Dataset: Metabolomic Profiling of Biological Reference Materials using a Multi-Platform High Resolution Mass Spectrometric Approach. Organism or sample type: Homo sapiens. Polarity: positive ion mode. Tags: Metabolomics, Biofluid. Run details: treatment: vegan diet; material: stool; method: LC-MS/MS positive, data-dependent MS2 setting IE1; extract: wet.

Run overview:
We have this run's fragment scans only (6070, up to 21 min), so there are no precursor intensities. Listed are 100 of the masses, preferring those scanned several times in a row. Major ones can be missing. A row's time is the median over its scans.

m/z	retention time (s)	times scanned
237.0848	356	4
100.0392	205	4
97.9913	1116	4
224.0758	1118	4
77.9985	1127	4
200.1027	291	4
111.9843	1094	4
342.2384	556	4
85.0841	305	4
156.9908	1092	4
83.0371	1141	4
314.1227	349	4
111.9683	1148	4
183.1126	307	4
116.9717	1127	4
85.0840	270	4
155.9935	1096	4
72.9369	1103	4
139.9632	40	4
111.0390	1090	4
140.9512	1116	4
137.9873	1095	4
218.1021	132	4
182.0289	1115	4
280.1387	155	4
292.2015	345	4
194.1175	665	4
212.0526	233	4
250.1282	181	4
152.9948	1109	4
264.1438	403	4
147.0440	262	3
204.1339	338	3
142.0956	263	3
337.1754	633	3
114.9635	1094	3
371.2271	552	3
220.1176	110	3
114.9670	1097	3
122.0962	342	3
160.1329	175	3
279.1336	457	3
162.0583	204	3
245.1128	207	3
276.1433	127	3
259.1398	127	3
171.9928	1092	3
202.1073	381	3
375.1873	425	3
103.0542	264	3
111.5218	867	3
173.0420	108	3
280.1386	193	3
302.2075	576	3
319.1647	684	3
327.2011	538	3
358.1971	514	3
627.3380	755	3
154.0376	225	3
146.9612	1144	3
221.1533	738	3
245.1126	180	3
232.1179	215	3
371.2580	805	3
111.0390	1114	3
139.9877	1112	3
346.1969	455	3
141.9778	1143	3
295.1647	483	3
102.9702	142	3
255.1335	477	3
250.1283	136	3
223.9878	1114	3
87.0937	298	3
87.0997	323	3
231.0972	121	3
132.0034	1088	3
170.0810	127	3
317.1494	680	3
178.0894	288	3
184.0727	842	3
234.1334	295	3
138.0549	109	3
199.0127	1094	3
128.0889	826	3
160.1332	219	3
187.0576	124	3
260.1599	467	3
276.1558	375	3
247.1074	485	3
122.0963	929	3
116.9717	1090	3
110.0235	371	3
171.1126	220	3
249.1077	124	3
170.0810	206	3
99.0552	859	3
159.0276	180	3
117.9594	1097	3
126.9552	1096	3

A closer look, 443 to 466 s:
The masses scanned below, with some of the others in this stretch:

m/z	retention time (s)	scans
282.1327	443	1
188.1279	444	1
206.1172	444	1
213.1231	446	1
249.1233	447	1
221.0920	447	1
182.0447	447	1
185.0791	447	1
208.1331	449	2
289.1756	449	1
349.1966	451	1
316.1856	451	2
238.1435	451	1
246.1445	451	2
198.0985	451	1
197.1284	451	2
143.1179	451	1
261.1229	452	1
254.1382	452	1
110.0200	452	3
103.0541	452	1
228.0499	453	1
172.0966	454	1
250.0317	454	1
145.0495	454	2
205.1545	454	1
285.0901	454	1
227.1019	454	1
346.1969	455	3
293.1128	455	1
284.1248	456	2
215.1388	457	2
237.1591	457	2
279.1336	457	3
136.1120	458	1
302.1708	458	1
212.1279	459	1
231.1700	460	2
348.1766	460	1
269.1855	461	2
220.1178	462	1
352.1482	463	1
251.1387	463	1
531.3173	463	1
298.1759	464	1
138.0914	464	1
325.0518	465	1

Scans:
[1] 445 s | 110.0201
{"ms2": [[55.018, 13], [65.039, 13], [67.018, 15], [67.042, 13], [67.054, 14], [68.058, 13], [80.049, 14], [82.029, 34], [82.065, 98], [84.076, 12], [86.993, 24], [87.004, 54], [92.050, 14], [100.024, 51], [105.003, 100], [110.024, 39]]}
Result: Reads as inorganic or metal-containing ion. This scan alone may not settle the call.

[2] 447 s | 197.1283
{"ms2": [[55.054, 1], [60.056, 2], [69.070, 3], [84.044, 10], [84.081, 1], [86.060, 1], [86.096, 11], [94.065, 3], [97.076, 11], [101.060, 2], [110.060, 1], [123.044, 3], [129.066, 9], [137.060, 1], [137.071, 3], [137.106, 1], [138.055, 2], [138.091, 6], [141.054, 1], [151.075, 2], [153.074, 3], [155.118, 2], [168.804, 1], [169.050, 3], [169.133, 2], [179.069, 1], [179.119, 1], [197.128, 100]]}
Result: Composition C10H17N2O2+; not identified further. Class: Carboxylic acids and derivatives.
Peaks: 197.128 = precursor; 179.119 = C10H15N2O+; 169.133 = C9H17N2O+; 155.118 = C8H15N2O+; 151.075 = C9H11O2+; 138.091 = C8H12NO+; 138.055 = C7H8NO2+; 137.106 = C8H13N2+; 137.071 = C7H9N2O+; 137.060 = C8H9O2+; 129.066 = C5H9N2O2+; 123.044 = C7H7O2+; 110.060 = C6H8NO+; 101.060 = C5H9O2+; 97.076 = C5H9N2+; 94.065 = C6H8N+; 86.096 = C5H12N+; 86.060 = C4H8NO+; 84.081 = C5H10N+; 84.044 = C4H6NO+; 69.070 = C5H9+; 55.054 = C4H7+

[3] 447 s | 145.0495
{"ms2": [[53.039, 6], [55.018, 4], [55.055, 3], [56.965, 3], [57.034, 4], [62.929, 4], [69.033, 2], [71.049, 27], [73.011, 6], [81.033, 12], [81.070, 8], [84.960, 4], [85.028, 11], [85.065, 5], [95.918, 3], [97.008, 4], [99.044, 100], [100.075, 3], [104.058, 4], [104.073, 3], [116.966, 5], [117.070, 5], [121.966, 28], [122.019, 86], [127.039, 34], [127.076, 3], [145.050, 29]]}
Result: Composition C6H9O4+; not identified further.
Peaks: 145.050 = precursor; 127.039 = C6H7O3+; 99.044 = C5H7O2+; 85.028 = C4H5O2+; 81.033 = C5H5O+; 71.049 = C4H7O+; 57.034 = C3H5O+; 55.018 = C3H3O+; 53.039 = C4H5+

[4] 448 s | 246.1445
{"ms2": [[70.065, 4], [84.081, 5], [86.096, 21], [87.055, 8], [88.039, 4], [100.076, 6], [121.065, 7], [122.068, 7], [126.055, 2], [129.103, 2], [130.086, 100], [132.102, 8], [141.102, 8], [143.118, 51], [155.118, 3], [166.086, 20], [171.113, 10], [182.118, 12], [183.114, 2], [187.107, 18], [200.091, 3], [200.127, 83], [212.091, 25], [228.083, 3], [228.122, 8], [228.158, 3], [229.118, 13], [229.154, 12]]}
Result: Likely formula C10H19N3O4 ([M+H]+, ion C10H20N3O4+). Class: Carboxylic acids and derivatives.
Peaks: 229.118 = C10H17N2O4+; 187.107 = C8H15N2O3+; 171.113 = C8H15N2O2+; 166.086 = C9H12NO2+; 143.118 = C7H15N2O+; 141.102 = C7H13N2O+; 132.102 = C6H14NO2+; 130.086 = C6H12NO2+; 121.065 = C8H9O+; 100.076 = C5H10NO+; 88.039 = C3H6NO2+; 87.055 = C3H7N2O+; 86.096 = C5H12N+; 84.081 = C5H10N+; 70.065 = C4H8N+

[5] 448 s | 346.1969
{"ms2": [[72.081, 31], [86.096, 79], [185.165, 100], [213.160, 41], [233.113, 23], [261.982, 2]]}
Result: Likely formula C15H27N3O6 ([M+H]+, ion C15H28N3O6+). Class: Polypeptides.
Peaks: 233.113 = C9H17N2O5+; 213.160 = C11H21N2O2+; 185.165 = C10H21N2O+; 86.096 = C5H12N+; 72.081 = C4H10N+

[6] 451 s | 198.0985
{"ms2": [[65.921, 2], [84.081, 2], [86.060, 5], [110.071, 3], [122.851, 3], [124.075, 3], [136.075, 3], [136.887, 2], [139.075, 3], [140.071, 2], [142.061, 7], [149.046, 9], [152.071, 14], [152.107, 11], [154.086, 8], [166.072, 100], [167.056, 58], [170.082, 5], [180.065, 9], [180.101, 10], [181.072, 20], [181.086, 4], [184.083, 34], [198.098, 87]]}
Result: Likely formula C7H11N5O2 ([M+H]+, ion C7H12N5O2+).
Peaks: 198.098 = precursor; 184.083 = C6H10N5O2+; 181.072 = C7H9N4O2+; 167.056 = C6H7N4O2+; 166.072 = C6H8N5O+; 149.046 = C6H5N4O+; 142.061 = C5H8N3O2+; 86.060 = C4H8NO+

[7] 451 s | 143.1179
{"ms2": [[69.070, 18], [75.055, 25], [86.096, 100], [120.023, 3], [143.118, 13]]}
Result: Composition C7H15N2O+; not identified further. Class: Carboxylic acids and derivatives.
Peaks: 143.118 = precursor; 86.096 = C5H12N+; 75.055 = C2H7N2O+; 69.070 = C5H9+

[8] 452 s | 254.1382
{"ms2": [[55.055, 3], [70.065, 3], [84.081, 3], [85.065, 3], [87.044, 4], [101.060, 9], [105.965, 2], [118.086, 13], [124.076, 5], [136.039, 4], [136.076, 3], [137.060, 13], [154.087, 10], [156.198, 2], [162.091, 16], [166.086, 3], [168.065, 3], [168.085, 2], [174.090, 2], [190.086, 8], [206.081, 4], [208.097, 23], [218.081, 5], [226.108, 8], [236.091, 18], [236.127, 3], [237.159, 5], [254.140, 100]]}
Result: Mass differences fit H2O to 236.127, C2H4 to 226.108, C2H6O to 208.097. By mass alone: 168.065 C8H10NO3+, 154.087 C8H12NO2+, 136.076 C8H10NO+, 124.076 C7H10NO+, 118.086 C5H12NO2+, 101.060 C5H9O2+, 87.044 C4H7O2+, 85.065 C5H9O+, 84.081 C5H10N+, 70.065 C4H8N+, 55.055 C4H7+. No confident formula. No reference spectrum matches.

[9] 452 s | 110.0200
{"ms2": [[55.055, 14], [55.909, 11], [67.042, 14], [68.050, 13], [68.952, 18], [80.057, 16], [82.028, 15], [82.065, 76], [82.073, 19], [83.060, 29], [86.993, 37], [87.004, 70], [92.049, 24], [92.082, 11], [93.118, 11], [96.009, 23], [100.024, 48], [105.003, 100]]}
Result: Reads as inorganic or metal-containing ion. This scan alone may not settle the call.

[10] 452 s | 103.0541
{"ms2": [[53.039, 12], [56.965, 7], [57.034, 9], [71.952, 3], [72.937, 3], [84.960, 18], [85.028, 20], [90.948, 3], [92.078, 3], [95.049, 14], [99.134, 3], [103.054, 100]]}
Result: Composition C8H7+; not identified further. This scan alone may not settle the call.

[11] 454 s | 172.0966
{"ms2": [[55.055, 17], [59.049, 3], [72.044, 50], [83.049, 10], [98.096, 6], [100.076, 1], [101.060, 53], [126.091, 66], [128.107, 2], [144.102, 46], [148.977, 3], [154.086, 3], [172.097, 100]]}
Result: Composition C8H14NO3+; not identified further.
Peaks: 172.097 = precursor; 154.086 = C8H12NO2+; 144.102 = C7H14NO2+; 126.091 = C7H12NO+; 101.060 = C5H9O2+; 98.096 = C6H12N+; 83.049 = C5H7O+; 72.044 = C3H6NO+; 59.049 = C3H7O+; 55.055 = C4H7+

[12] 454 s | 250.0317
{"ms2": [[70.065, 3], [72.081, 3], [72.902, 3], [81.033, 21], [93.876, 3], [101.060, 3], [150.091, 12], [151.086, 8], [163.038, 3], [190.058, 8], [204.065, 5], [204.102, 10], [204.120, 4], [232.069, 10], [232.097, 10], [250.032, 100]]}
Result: Composition C9H9NNaO6+; not identified further. This ion alone may not settle the call.

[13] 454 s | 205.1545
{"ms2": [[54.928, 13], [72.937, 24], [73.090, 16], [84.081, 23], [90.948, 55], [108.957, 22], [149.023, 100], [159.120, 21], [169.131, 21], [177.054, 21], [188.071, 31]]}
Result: Tentative composition C9H21N2O3+. This ion alone may not settle the call.

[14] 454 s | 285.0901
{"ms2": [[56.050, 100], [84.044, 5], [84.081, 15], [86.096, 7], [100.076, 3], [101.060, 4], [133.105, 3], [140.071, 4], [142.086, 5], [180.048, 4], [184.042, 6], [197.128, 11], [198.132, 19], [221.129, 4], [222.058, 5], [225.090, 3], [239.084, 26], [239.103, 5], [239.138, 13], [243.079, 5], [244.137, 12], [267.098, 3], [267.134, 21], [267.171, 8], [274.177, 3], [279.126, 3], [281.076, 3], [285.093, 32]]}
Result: Likely formula C12H16N2O4S ([M+H]+, ion C12H17N2O4S+).
Peaks: 285.093 = precursor; 239.103 = C11H15N2O4+; 239.084 = C11H15N2O2S+; 222.058 = C11H12NO2S+; 197.128 = C10H17N2O2+; 184.042 = C8H10NO2S+; 180.048 = C9H10NOS+; 142.086 = C7H12NO2+; 140.071 = C7H10NO2+; 86.096 = C5H12N+; 84.081 = C5H10N+; 84.044 = C4H6NO+; 56.050 = C3H6N+

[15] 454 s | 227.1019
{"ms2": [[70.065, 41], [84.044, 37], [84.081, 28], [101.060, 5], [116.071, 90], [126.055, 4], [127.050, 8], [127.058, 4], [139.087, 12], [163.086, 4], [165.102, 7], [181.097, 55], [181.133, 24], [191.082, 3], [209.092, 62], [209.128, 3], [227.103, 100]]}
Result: Tentative: PyroGlu-Pro (C10H14N2O4, [M+H]+), O=C(O)C1CCCN1C(=O)C1CCC(=O)N1, or a close isomer. Class: Organic acids and derivatives / Carboxylic acids and derivatives.
Peaks: 227.103 = precursor; 209.092 = C10H13N2O3+; 181.097 = C9H13N2O2+; 116.071 = C5H10NO2+; 84.081 = C5H10N+; 84.044 = C4H6NO+; 70.065 = C4H8N+

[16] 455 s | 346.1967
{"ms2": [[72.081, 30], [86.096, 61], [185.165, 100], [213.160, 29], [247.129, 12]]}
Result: Likely formula C15H27N3O6 ([M+H]+, ion C15H28N3O6+). Class: Polypeptides.
Peaks: 247.129 = C10H19N2O5+; 213.160 = C11H21N2O2+; 185.165 = C10H21N2O+; 86.096 = C5H12N+; 72.081 = C4H10N+

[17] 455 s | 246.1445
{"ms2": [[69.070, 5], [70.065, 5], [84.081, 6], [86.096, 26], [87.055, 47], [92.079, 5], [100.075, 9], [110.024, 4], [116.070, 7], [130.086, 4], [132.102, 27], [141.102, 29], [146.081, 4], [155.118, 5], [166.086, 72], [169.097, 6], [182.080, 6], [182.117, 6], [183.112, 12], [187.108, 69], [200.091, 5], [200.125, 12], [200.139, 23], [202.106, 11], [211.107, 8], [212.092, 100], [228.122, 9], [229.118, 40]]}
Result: Likely formula C10H19N3O4 ([M+H]+, ion C10H20N3O4+). Class: Carboxylic acids and derivatives.
Peaks: 229.118 = C10H17N2O4+; 211.107 = C10H15N2O3+; 200.139 = C9H18N3O2+; 200.091 = C9H14NO4+; 187.108 = C8H15N2O3+; 183.112 = C9H15N2O2+; 182.080 = C9H12NO3+; 169.097 = C8H13N2O2+; 166.086 = C9H12NO2+; 155.118 = C8H15N2O+; 146.081 = C6H12NO3+; 141.102 = C7H13N2O+; 132.102 = C6H14NO2+; 130.086 = C6H12NO2+; 116.070 = C5H10NO2+; 100.075 = C5H10NO+; 87.055 = C3H7N2O+; 86.096 = C5H12N+; 84.081 = C5H10N+; 70.065 = C4H8N+; 69.070 = C5H9+
Ranked candidates for C10H19N3O4 [M+H]+: Asparaginyl-Isoleucine, CCC(C)C(NC(=O)C(N)CC(N)=O)C(=O)O, p=0.11; Asn-Leu, CC(C)CC(NC(=O)C(N)CC(N)=O)C(=O)O, p=0.05; other, p=0.84

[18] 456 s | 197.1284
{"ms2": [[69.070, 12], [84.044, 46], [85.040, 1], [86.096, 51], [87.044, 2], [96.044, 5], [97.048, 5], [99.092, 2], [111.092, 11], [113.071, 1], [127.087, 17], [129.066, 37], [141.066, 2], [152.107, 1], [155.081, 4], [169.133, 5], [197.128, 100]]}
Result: Composition C10H17N2O2+; not identified further. Class: Carboxylic acids and derivatives.
Peaks: 197.128 = precursor; 169.133 = C9H17N2O+; 155.081 = C7H11N2O2+; 129.066 = C5H9N2O2+; 127.087 = C6H11N2O+; 111.092 = C6H11N2+; 99.092 = C5H11N2+; 96.044 = C5H6NO+; 87.044 = C4H7O2+; 86.096 = C5H12N+; 84.044 = C4H6NO+; 69.070 = C5H9+

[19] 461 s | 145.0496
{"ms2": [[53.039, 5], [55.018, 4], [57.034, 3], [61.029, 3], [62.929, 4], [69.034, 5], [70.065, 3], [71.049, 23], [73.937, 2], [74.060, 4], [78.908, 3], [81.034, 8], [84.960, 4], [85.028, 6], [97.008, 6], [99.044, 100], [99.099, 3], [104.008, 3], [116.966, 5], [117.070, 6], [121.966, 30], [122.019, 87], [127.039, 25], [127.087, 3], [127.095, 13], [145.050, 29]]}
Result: Composition C6H9O4+; not identified further. This scan alone may not settle the call.
Peaks: 145.050 = precursor; 127.039 = C6H7O3+; 99.044 = C5H7O2+; 85.028 = C4H5O2+; 81.034 = C5H5O+; 71.049 = C4H7O+; 69.034 = C4H5O+; 53.039 = C4H5+

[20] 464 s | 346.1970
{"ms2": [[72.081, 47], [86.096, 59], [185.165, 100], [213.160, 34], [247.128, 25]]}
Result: Likely formula C15H27N3O6 ([M+H]+, ion C15H28N3O6+). Class: Polypeptides.
Peaks: 247.128 = C10H19N2O5+; 213.160 = C11H21N2O2+; 185.165 = C10H21N2O+; 86.096 = C5H12N+; 72.081 = C4H10N+

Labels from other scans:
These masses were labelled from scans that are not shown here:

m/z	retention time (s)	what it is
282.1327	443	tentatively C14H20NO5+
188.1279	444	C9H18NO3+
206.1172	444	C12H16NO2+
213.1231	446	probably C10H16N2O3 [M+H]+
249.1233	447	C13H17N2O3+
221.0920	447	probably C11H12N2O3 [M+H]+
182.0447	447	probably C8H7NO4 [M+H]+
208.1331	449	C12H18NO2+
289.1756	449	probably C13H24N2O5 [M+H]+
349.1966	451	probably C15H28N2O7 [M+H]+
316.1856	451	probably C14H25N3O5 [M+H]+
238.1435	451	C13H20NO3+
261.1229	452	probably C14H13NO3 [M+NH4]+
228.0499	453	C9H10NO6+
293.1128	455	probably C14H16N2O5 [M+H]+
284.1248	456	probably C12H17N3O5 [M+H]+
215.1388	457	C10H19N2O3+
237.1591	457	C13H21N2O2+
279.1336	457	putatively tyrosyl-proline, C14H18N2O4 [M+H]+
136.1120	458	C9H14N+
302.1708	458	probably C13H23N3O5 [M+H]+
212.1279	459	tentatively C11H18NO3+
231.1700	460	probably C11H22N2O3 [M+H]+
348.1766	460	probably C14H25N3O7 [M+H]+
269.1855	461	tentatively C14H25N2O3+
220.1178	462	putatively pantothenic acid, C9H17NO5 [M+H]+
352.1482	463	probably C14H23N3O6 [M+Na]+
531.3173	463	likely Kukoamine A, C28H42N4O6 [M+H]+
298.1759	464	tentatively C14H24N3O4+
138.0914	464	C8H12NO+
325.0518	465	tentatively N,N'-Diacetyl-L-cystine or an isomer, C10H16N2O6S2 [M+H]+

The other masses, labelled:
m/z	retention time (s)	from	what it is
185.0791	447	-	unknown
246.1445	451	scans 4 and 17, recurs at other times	probably C10H19N3O4 [M+H]+ (perhaps background, or a peak's tail)
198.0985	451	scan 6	probably C7H11N5O2 [M+H]+
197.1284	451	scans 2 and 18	C10H17N2O2+
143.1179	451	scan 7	C7H15N2O+
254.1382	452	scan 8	unknown
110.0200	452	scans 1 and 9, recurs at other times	probably an inorganic or metal-containing ion (perhaps background, or a peak's tail)
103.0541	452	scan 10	probably C8H7+
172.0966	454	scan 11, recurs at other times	C8H14NO3+ (perhaps background, or a peak's tail)
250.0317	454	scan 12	probably C9H9NNaO6+
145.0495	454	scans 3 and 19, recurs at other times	C6H9O4+ (perhaps background, or a peak's tail)
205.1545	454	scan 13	tentatively C9H21N2O3+
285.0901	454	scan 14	probably C12H16N2O4S [M+H]+
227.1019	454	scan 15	tentatively PyroGlu-Pro or an isomer, C10H14N2O4 [M+H]+
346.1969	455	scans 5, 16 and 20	probably C15H27N3O6 [M+H]+
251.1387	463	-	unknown